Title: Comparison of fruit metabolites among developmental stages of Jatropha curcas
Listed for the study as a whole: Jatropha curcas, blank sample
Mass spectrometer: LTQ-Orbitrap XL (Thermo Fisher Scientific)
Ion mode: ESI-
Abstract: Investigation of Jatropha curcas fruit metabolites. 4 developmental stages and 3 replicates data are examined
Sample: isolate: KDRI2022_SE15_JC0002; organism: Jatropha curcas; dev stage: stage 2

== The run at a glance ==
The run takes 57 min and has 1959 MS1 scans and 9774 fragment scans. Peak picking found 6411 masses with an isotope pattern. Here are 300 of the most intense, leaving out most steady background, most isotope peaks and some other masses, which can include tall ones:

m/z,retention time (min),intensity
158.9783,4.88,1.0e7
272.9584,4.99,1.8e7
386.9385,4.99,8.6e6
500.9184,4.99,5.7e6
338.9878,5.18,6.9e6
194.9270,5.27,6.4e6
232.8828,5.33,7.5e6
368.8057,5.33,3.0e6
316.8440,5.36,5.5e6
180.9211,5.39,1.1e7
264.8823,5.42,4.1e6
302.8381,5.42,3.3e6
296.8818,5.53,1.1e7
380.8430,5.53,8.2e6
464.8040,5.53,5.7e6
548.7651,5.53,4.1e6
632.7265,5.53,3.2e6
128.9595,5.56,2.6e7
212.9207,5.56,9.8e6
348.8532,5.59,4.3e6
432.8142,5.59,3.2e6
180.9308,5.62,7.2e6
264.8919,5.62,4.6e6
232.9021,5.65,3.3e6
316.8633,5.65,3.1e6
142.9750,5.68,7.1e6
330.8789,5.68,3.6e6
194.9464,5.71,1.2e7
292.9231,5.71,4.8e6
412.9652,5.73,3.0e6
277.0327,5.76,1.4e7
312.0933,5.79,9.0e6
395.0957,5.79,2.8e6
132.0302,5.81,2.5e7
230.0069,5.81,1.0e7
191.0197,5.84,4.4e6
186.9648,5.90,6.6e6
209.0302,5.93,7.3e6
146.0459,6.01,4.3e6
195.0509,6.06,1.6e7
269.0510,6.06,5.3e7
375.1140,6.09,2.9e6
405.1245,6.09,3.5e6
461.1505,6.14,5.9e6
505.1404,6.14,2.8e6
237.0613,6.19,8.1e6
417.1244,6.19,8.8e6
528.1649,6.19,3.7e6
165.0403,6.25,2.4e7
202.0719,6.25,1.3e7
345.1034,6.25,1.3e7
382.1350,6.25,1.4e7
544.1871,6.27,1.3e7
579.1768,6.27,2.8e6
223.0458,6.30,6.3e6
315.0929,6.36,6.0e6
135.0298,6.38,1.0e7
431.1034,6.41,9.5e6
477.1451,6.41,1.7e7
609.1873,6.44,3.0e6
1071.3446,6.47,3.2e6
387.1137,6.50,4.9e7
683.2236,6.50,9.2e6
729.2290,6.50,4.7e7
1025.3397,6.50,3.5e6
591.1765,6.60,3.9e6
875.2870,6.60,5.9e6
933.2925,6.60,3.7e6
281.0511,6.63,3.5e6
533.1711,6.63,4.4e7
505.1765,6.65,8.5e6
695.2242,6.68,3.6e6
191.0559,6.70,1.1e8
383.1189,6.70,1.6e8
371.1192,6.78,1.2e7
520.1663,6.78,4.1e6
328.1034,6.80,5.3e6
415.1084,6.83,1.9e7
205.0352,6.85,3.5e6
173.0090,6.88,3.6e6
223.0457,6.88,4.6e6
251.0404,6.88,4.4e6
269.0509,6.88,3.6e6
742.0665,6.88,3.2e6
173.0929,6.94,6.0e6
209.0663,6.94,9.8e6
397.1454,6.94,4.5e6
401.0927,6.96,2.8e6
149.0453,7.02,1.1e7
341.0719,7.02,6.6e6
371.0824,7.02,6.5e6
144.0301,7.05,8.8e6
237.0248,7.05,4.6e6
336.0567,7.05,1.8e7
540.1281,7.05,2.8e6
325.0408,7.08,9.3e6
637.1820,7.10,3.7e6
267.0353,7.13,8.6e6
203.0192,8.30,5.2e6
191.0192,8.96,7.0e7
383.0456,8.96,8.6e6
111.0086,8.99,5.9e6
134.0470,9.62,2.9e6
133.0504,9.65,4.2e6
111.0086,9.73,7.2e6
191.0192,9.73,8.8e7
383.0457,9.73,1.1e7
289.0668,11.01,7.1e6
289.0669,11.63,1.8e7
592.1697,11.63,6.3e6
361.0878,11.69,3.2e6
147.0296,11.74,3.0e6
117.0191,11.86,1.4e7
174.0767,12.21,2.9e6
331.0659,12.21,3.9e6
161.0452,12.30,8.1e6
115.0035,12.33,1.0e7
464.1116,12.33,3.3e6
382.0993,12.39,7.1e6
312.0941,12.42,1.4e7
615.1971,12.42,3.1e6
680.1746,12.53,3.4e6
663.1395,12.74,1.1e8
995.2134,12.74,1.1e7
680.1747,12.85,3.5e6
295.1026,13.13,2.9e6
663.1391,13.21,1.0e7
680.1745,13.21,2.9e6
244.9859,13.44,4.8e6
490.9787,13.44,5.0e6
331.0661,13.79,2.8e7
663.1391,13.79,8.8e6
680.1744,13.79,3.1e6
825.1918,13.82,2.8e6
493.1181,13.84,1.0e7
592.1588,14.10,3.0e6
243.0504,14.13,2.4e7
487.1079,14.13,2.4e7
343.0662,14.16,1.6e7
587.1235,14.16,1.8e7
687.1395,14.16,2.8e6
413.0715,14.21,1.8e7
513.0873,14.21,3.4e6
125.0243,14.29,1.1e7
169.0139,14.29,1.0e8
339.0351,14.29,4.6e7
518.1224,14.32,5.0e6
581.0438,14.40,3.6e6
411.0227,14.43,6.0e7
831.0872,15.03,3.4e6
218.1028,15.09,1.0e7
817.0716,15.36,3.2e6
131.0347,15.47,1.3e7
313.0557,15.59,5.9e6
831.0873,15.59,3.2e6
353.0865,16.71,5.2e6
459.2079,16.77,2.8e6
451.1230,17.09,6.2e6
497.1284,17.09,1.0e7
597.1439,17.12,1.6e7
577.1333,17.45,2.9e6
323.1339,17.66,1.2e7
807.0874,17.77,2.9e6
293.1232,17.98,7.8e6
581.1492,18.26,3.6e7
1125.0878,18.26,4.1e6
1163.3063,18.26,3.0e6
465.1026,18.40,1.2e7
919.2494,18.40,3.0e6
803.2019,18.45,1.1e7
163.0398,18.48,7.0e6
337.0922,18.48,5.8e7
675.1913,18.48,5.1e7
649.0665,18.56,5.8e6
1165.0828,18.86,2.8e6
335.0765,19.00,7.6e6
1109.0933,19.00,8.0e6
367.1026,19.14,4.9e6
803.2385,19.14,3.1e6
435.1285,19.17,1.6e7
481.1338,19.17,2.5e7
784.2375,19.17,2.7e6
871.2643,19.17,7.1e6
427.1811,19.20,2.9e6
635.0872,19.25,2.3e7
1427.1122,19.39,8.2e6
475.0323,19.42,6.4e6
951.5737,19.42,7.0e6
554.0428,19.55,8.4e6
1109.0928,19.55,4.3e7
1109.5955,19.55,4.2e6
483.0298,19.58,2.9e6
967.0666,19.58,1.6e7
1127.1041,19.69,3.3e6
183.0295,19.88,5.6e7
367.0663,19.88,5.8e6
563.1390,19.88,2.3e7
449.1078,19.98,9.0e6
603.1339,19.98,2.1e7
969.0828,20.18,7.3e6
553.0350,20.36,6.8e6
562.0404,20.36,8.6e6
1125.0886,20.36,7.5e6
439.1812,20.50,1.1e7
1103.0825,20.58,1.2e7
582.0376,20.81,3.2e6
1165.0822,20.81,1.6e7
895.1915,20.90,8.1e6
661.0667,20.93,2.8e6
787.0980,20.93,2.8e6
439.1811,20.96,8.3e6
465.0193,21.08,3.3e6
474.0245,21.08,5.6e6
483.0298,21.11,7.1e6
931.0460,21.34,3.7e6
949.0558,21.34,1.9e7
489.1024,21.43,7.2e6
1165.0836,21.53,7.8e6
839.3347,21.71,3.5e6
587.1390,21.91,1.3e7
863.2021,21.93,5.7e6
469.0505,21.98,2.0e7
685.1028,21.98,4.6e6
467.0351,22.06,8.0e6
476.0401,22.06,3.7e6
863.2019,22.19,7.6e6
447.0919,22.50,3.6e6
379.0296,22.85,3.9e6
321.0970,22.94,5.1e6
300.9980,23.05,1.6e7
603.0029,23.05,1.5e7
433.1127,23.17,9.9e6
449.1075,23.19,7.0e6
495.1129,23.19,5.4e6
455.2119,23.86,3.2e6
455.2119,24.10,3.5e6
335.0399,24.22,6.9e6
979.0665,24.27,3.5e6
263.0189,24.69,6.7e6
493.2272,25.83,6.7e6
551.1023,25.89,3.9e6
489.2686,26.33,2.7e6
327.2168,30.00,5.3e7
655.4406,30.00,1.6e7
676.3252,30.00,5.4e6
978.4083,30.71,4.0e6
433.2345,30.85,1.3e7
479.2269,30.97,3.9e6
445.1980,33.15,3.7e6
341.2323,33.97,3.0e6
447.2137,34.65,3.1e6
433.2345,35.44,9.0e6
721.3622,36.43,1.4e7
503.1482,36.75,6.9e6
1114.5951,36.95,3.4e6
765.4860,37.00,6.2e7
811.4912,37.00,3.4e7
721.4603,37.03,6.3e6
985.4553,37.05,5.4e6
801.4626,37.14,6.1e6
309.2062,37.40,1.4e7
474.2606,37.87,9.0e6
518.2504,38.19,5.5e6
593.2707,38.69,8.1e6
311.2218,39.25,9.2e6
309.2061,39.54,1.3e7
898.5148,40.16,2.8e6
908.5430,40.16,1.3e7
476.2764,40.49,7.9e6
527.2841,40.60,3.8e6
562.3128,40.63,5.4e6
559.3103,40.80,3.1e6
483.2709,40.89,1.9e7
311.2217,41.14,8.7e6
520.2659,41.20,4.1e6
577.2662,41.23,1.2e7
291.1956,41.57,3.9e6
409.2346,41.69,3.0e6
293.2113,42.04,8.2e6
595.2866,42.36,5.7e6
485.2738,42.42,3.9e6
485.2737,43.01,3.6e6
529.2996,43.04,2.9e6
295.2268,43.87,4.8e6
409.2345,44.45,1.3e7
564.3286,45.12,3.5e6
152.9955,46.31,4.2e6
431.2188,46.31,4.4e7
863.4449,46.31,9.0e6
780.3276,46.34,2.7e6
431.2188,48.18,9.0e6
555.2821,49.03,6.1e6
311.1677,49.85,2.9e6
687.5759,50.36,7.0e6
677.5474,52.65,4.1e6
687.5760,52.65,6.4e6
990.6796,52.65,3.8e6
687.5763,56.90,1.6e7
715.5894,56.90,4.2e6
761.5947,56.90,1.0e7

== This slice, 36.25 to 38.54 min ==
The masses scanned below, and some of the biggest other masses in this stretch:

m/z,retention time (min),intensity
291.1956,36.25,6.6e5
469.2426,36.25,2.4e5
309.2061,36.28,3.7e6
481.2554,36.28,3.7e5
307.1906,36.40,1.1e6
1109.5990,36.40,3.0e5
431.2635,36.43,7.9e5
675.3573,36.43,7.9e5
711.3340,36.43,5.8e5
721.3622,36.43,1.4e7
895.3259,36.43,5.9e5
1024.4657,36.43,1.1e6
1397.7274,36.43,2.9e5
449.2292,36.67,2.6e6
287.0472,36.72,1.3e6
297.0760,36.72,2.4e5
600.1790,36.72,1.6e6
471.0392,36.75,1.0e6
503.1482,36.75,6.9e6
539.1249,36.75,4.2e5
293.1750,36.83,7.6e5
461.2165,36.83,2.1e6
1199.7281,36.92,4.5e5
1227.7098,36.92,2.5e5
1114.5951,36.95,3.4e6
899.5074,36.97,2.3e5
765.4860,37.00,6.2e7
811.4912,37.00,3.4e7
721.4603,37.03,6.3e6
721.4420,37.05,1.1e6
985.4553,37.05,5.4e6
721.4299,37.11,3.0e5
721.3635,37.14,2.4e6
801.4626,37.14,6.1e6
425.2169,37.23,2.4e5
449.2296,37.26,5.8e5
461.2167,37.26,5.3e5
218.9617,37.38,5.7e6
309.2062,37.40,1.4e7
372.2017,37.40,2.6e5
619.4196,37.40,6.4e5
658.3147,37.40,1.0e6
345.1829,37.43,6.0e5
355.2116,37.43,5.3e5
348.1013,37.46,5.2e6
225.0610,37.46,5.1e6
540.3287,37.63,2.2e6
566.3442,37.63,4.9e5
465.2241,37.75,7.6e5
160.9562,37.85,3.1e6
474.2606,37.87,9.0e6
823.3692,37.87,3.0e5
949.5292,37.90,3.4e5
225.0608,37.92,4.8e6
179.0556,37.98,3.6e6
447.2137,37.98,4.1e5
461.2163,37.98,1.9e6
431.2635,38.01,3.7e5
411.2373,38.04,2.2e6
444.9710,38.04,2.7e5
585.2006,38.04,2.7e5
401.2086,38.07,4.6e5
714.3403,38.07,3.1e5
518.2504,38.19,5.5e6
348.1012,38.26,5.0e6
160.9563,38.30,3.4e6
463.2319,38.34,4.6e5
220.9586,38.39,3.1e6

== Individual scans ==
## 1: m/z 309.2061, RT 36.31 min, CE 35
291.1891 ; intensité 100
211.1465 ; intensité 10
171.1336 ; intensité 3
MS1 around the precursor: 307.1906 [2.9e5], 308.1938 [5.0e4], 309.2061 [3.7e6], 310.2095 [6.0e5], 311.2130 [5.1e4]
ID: Tentative composition C18H29O4-. A better scan would help confirm this. Much of the strong signal is not assigned to this ion.

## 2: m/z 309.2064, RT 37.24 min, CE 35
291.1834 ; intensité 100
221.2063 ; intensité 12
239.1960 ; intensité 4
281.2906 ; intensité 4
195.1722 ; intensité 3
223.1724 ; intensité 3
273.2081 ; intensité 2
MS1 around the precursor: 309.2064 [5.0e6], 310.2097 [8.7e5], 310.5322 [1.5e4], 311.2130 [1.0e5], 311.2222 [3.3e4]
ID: Tentative composition C18H29O4-. A better scan would help confirm this. Much of the strong signal is not assigned to this ion.

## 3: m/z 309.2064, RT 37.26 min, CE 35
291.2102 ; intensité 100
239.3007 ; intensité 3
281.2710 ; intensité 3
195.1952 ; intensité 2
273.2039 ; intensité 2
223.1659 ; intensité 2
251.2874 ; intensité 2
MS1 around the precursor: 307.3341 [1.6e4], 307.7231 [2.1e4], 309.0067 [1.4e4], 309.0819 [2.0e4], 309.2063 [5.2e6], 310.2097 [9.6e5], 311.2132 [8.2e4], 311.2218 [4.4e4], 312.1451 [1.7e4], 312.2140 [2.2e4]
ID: Tentative composition C18H29O4-. A better scan would help confirm this. Much of the strong signal is not assigned to this ion.

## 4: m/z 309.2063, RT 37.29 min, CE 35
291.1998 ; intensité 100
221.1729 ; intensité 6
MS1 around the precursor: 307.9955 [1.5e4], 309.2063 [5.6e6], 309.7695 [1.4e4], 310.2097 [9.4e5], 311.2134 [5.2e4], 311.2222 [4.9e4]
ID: Tentative composition C18H29O4-. A better scan would help confirm this.

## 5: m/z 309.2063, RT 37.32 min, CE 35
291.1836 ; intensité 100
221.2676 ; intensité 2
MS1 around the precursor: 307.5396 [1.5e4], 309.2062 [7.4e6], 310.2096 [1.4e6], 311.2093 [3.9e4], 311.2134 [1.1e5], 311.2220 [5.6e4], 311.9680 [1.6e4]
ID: Tentative composition C18H29O4-. A better scan would help confirm this. Much of the strong signal is not assigned to this ion.

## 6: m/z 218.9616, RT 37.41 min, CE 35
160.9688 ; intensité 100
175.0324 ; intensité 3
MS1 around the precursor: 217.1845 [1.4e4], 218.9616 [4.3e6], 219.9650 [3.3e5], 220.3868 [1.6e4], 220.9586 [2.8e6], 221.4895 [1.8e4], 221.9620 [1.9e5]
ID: Tentative composition C8H5Cl2O3-. Much of the strong signal is not assigned to this ion.

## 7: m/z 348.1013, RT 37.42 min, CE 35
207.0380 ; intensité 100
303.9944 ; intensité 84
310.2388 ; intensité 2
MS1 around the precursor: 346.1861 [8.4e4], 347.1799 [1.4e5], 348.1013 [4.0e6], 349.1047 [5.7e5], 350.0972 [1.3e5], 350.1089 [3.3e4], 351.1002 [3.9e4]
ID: Tentatively Ampicillin, CC1(C)SC2C(NC(=O)C(N)c3ccccc3)C(=O)N2C1C(=O)O or a related isomer (C16H19N3O4S, [M-H]-). A better scan would help confirm this. Confidence 0.68.

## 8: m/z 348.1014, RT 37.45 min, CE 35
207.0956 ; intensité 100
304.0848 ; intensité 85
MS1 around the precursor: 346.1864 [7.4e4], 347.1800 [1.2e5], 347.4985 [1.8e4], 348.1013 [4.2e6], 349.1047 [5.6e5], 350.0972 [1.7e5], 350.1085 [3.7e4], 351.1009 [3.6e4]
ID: Tentatively Ampicillin, CC1(C)SC2C(NC(=O)C(N)c3ccccc3)C(=O)N2C1C(=O)O or a related isomer (C16H19N3O4S, [M-H]-). A better scan would help confirm this. Confidence 0.68.
Peaks:
- 207.0956 = C11H15N2S-

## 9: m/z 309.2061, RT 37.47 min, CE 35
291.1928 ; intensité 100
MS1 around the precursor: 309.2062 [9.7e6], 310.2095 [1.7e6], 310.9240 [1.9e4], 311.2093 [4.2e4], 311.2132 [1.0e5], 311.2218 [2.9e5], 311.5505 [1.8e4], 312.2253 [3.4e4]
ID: Tentative composition C18H29O4-. A better scan would help confirm this.

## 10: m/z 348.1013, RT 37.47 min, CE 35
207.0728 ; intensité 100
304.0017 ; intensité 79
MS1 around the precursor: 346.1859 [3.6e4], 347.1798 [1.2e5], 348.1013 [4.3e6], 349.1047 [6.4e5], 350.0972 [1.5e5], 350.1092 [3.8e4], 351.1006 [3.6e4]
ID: Tentatively Ampicillin, CC1(C)SC2C(NC(=O)C(N)c3ccccc3)C(=O)N2C1C(=O)O or a related isomer (C16H19N3O4S, [M-H]-). A better scan would help confirm this. Confidence 0.68.

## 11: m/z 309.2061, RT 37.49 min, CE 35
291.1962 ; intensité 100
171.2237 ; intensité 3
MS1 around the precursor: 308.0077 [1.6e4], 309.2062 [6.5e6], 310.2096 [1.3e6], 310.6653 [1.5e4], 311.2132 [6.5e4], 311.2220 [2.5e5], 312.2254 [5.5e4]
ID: Tentative composition C18H29O4-. Confidence 0.85.
Peaks:
- 291.1962 = C18H27O3-

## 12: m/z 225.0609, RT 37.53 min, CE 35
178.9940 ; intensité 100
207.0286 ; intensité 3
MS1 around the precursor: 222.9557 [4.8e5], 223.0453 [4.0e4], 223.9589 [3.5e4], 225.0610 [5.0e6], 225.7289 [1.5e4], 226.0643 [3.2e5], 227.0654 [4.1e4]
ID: Tentative composition C7H13O8-. Much of the strong signal is not assigned to this ion.

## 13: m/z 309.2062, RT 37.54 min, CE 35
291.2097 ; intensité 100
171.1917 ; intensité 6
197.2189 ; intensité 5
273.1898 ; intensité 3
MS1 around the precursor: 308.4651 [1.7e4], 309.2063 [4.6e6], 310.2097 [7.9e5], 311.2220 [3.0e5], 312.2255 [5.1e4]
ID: Tentative composition C18H29O4-. A better scan would help confirm this. Much of the strong signal is not assigned to this ion.

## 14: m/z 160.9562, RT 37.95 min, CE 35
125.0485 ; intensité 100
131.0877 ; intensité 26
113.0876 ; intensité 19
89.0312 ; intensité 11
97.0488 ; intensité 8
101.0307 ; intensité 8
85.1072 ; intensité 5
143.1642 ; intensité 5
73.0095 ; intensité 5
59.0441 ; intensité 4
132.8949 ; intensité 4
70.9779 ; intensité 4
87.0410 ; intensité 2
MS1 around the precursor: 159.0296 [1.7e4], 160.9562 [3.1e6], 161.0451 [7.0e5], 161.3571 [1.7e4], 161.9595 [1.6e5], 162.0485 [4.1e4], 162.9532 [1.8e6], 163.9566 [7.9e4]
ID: Composition C6H3Cl2O-; not identified further. A better scan would help confirm this. Much of the strong signal is not assigned to this ion.

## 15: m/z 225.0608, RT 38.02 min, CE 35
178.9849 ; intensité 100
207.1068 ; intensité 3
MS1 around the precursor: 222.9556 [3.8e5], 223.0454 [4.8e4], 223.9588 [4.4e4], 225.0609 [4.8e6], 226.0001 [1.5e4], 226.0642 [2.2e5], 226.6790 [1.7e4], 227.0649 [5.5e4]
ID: Tentative composition C7H13O8-. Much of the strong signal is not assigned to this ion.

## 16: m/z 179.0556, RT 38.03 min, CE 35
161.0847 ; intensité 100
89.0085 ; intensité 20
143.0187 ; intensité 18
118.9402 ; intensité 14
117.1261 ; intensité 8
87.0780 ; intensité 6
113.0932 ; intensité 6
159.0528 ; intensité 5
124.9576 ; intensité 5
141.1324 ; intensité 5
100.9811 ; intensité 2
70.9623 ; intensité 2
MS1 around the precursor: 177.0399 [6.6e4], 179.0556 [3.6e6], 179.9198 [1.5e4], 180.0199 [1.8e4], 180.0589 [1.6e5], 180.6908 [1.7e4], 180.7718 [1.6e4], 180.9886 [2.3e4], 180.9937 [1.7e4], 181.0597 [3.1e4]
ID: Tentative composition C6H11O6-. This ion alone may not settle the call. Much of the strong signal is not assigned to this ion.

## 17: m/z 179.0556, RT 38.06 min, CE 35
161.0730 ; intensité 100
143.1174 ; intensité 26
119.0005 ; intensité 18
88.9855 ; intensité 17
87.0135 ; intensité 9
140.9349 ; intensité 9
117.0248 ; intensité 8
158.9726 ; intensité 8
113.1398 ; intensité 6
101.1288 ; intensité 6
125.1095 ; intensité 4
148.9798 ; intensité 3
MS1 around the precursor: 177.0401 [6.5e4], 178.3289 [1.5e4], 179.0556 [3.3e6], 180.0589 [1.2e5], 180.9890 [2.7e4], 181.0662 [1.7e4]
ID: Tentative composition C6H11O6-. This ion alone may not settle the call. Much of the strong signal is not assigned to this ion.

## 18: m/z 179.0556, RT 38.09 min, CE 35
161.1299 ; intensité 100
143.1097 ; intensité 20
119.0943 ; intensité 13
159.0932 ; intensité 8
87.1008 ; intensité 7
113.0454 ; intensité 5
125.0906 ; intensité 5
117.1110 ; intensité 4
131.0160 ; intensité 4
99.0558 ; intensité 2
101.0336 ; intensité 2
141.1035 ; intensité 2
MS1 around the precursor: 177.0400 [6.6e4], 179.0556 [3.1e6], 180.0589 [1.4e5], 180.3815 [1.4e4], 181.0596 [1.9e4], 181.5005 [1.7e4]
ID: Tentative composition C6H11O6-. This ion alone may not settle the call. Much of the strong signal is not assigned to this ion.

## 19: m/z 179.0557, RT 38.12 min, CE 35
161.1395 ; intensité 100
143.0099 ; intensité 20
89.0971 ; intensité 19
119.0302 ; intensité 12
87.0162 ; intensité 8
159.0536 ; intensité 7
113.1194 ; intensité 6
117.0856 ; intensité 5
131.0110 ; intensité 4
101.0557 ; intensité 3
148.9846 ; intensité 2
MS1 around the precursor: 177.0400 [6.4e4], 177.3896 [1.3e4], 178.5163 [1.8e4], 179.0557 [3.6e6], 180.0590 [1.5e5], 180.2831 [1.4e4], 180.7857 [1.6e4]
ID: Tentative composition C6H11O6-. This ion alone may not settle the call. Much of the strong signal is not assigned to this ion.

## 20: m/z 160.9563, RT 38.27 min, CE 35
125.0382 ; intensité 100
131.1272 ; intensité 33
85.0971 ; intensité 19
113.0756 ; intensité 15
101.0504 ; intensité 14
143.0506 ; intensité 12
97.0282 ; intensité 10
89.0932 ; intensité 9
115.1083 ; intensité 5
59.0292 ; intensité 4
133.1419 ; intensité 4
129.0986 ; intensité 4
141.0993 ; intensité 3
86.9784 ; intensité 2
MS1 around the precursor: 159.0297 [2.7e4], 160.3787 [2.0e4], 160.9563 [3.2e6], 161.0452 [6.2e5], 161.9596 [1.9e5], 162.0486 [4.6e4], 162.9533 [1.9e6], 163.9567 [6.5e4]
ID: Tentative composition C6H3Cl2O-. A better scan would help confirm this. Much of the strong signal is not assigned to this ion.

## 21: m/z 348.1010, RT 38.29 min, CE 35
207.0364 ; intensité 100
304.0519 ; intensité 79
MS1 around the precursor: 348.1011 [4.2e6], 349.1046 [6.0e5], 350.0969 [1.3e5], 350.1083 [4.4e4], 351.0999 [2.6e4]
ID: Tentatively Ampicillin, CC1(C)SC2C(NC(=O)C(N)c3ccccc3)C(=O)N2C1C(=O)O or a related isomer (C16H19N3O4S, [M-H]-). A better scan would help confirm this. Confidence 0.56.

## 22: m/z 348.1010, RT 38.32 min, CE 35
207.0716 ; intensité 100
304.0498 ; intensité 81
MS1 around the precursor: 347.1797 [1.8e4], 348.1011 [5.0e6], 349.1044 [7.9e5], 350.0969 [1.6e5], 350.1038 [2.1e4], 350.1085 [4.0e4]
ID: Tentatively Ampicillin, CC1(C)SC2C(NC(=O)C(N)c3ccccc3)C(=O)N2C1C(=O)O or a related isomer (C16H19N3O4S, [M-H]-). A better scan would help confirm this. Confidence 0.68.

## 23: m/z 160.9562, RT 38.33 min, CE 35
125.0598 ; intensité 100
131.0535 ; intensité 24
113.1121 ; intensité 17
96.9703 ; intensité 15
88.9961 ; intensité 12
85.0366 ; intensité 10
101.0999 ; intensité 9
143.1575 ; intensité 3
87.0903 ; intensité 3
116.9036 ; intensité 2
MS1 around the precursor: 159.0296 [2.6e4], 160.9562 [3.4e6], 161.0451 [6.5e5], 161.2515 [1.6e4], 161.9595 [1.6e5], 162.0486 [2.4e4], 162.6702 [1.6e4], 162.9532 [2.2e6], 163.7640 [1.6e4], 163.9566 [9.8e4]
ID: Tentative composition C6H3Cl2O-. A better scan would help confirm this. Much of the strong signal is not assigned to this ion.

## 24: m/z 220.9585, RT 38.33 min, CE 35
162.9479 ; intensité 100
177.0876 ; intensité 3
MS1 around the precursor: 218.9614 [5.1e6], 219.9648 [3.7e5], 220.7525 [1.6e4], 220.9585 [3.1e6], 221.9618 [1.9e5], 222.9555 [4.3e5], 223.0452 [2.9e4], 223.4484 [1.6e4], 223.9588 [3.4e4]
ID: Composition C8H5Cl2O3-; not identified further. The selected precursor is its M+2 isotope peak.

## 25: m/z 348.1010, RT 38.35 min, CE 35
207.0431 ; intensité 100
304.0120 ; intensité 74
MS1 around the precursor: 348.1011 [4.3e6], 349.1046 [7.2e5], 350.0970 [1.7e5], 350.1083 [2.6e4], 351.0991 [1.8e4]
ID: Tentatively Ampicillin, CC1(C)SC2C(NC(=O)C(N)c3ccccc3)C(=O)N2C1C(=O)O or a related isomer (C16H19N3O4S, [M-H]-). A better scan would help confirm this. Confidence 0.68.

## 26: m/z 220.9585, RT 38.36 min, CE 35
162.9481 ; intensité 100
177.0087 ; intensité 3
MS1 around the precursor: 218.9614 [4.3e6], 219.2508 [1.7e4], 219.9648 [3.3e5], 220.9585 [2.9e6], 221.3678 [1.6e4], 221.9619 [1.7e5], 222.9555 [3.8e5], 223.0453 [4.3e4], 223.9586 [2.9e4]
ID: Composition C8H5Cl2O3-; not identified further. The selected precursor is its M+2 isotope peak.

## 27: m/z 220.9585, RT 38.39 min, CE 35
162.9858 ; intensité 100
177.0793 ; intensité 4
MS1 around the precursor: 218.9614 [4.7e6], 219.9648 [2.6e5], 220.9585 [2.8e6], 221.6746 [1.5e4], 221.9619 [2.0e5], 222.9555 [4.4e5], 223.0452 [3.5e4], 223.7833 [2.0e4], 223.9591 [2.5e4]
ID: Tentative composition C8H5Cl2O3-. The selected precursor is its M+2 isotope peak.

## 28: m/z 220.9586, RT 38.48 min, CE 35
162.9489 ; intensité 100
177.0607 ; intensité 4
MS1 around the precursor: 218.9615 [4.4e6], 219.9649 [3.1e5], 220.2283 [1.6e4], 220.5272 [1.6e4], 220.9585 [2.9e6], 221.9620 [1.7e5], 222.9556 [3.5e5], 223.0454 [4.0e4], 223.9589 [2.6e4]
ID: Composition C8H5Cl2O3-; not identified further. The selected precursor is its M+2 isotope peak.

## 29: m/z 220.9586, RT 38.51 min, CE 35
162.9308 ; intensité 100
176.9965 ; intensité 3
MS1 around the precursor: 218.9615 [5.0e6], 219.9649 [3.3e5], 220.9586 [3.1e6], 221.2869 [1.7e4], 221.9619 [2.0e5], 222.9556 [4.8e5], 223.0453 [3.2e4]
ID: Tentative composition C8H5Cl2O3-. The selected precursor is its M+2 isotope peak.

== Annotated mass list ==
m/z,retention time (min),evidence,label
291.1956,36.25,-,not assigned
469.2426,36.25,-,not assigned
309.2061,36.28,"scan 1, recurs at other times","tentatively C18H29O4- (the spectrum may be mixed) (perhaps background, or a peak's tail)"
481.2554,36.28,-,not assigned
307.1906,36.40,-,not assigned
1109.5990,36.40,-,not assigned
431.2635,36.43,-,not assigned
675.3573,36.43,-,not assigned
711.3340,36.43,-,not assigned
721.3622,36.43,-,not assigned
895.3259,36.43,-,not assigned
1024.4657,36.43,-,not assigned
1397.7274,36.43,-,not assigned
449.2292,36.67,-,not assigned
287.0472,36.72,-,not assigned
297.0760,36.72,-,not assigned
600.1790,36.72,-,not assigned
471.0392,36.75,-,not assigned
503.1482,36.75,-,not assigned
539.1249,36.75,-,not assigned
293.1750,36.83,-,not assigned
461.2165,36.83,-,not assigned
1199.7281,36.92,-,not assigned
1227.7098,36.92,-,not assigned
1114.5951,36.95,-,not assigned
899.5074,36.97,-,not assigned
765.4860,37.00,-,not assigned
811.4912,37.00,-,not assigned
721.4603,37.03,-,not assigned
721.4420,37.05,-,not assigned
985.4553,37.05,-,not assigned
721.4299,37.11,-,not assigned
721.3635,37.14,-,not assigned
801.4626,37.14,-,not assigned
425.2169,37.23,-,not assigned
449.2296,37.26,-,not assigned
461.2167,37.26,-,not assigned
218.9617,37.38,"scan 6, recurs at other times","tentatively C8H5Cl2O3- (the spectrum may be mixed) (perhaps background, or a peak's tail)"
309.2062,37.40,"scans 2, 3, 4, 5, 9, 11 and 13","tentatively C18H29O4- (the spectrum may be mixed), which with 355.2116, 345.1829, 372.2017 and 619.4196 fits [M-H]- of C18H30O4"
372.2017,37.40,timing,probably [M+NO3]- of the molecule that gives 309.2062 (tentatively C18H30O4)
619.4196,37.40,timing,probably [2M-H]- of the molecule that gives 309.2062 (tentatively C18H30O4)
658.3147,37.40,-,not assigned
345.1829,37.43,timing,probably [M+Cl]- of the molecule that gives 309.2062 (tentatively C18H30O4)
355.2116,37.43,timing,probably [M+HCOO]- of the molecule that gives 309.2062 (tentatively C18H30O4)
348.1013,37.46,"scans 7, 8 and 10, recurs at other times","tentatively Ampicillin or an isomer, C16H19N3O4S [M-H]- (perhaps background, or a peak's tail)"
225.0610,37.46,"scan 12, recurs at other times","tentatively C7H13O8- (the spectrum may be mixed) (perhaps background, or a peak's tail)"
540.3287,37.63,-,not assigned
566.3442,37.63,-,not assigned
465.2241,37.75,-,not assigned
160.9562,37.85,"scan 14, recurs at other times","probably C6H3Cl2O- (the spectrum may be mixed) (perhaps background, or a peak's tail)"
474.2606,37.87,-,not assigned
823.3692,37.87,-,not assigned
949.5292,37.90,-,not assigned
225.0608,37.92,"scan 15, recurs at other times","tentatively C7H13O8- (the spectrum may be mixed) (perhaps background, or a peak's tail)"
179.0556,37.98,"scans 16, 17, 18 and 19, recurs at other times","tentatively C6H11O6- (the spectrum may be mixed) (perhaps background, or a peak's tail)"
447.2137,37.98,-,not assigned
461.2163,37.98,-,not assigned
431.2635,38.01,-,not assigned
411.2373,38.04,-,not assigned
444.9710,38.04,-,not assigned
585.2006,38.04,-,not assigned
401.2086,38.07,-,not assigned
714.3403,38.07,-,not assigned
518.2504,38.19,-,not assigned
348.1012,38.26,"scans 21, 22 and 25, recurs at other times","tentatively Ampicillin or an isomer, C16H19N3O4S [M-H]- (perhaps background, or a peak's tail)"
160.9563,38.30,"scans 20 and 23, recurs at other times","tentatively C6H3Cl2O- (the spectrum may be mixed) (perhaps background, or a peak's tail)"
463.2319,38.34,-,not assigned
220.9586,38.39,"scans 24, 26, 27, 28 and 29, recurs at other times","perhaps an isotope peak of C8H5Cl2O3- (perhaps background, or a peak's tail)"

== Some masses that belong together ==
- At 37.40 min, 5 masses probably come from one molecule, C18H30O4: 309.2062 [M-H]-, 355.2116 [M+HCOO]-, 345.1829 [M+Cl]-, 372.2017 [M+NO3]- and 619.4196 [2M-H]-.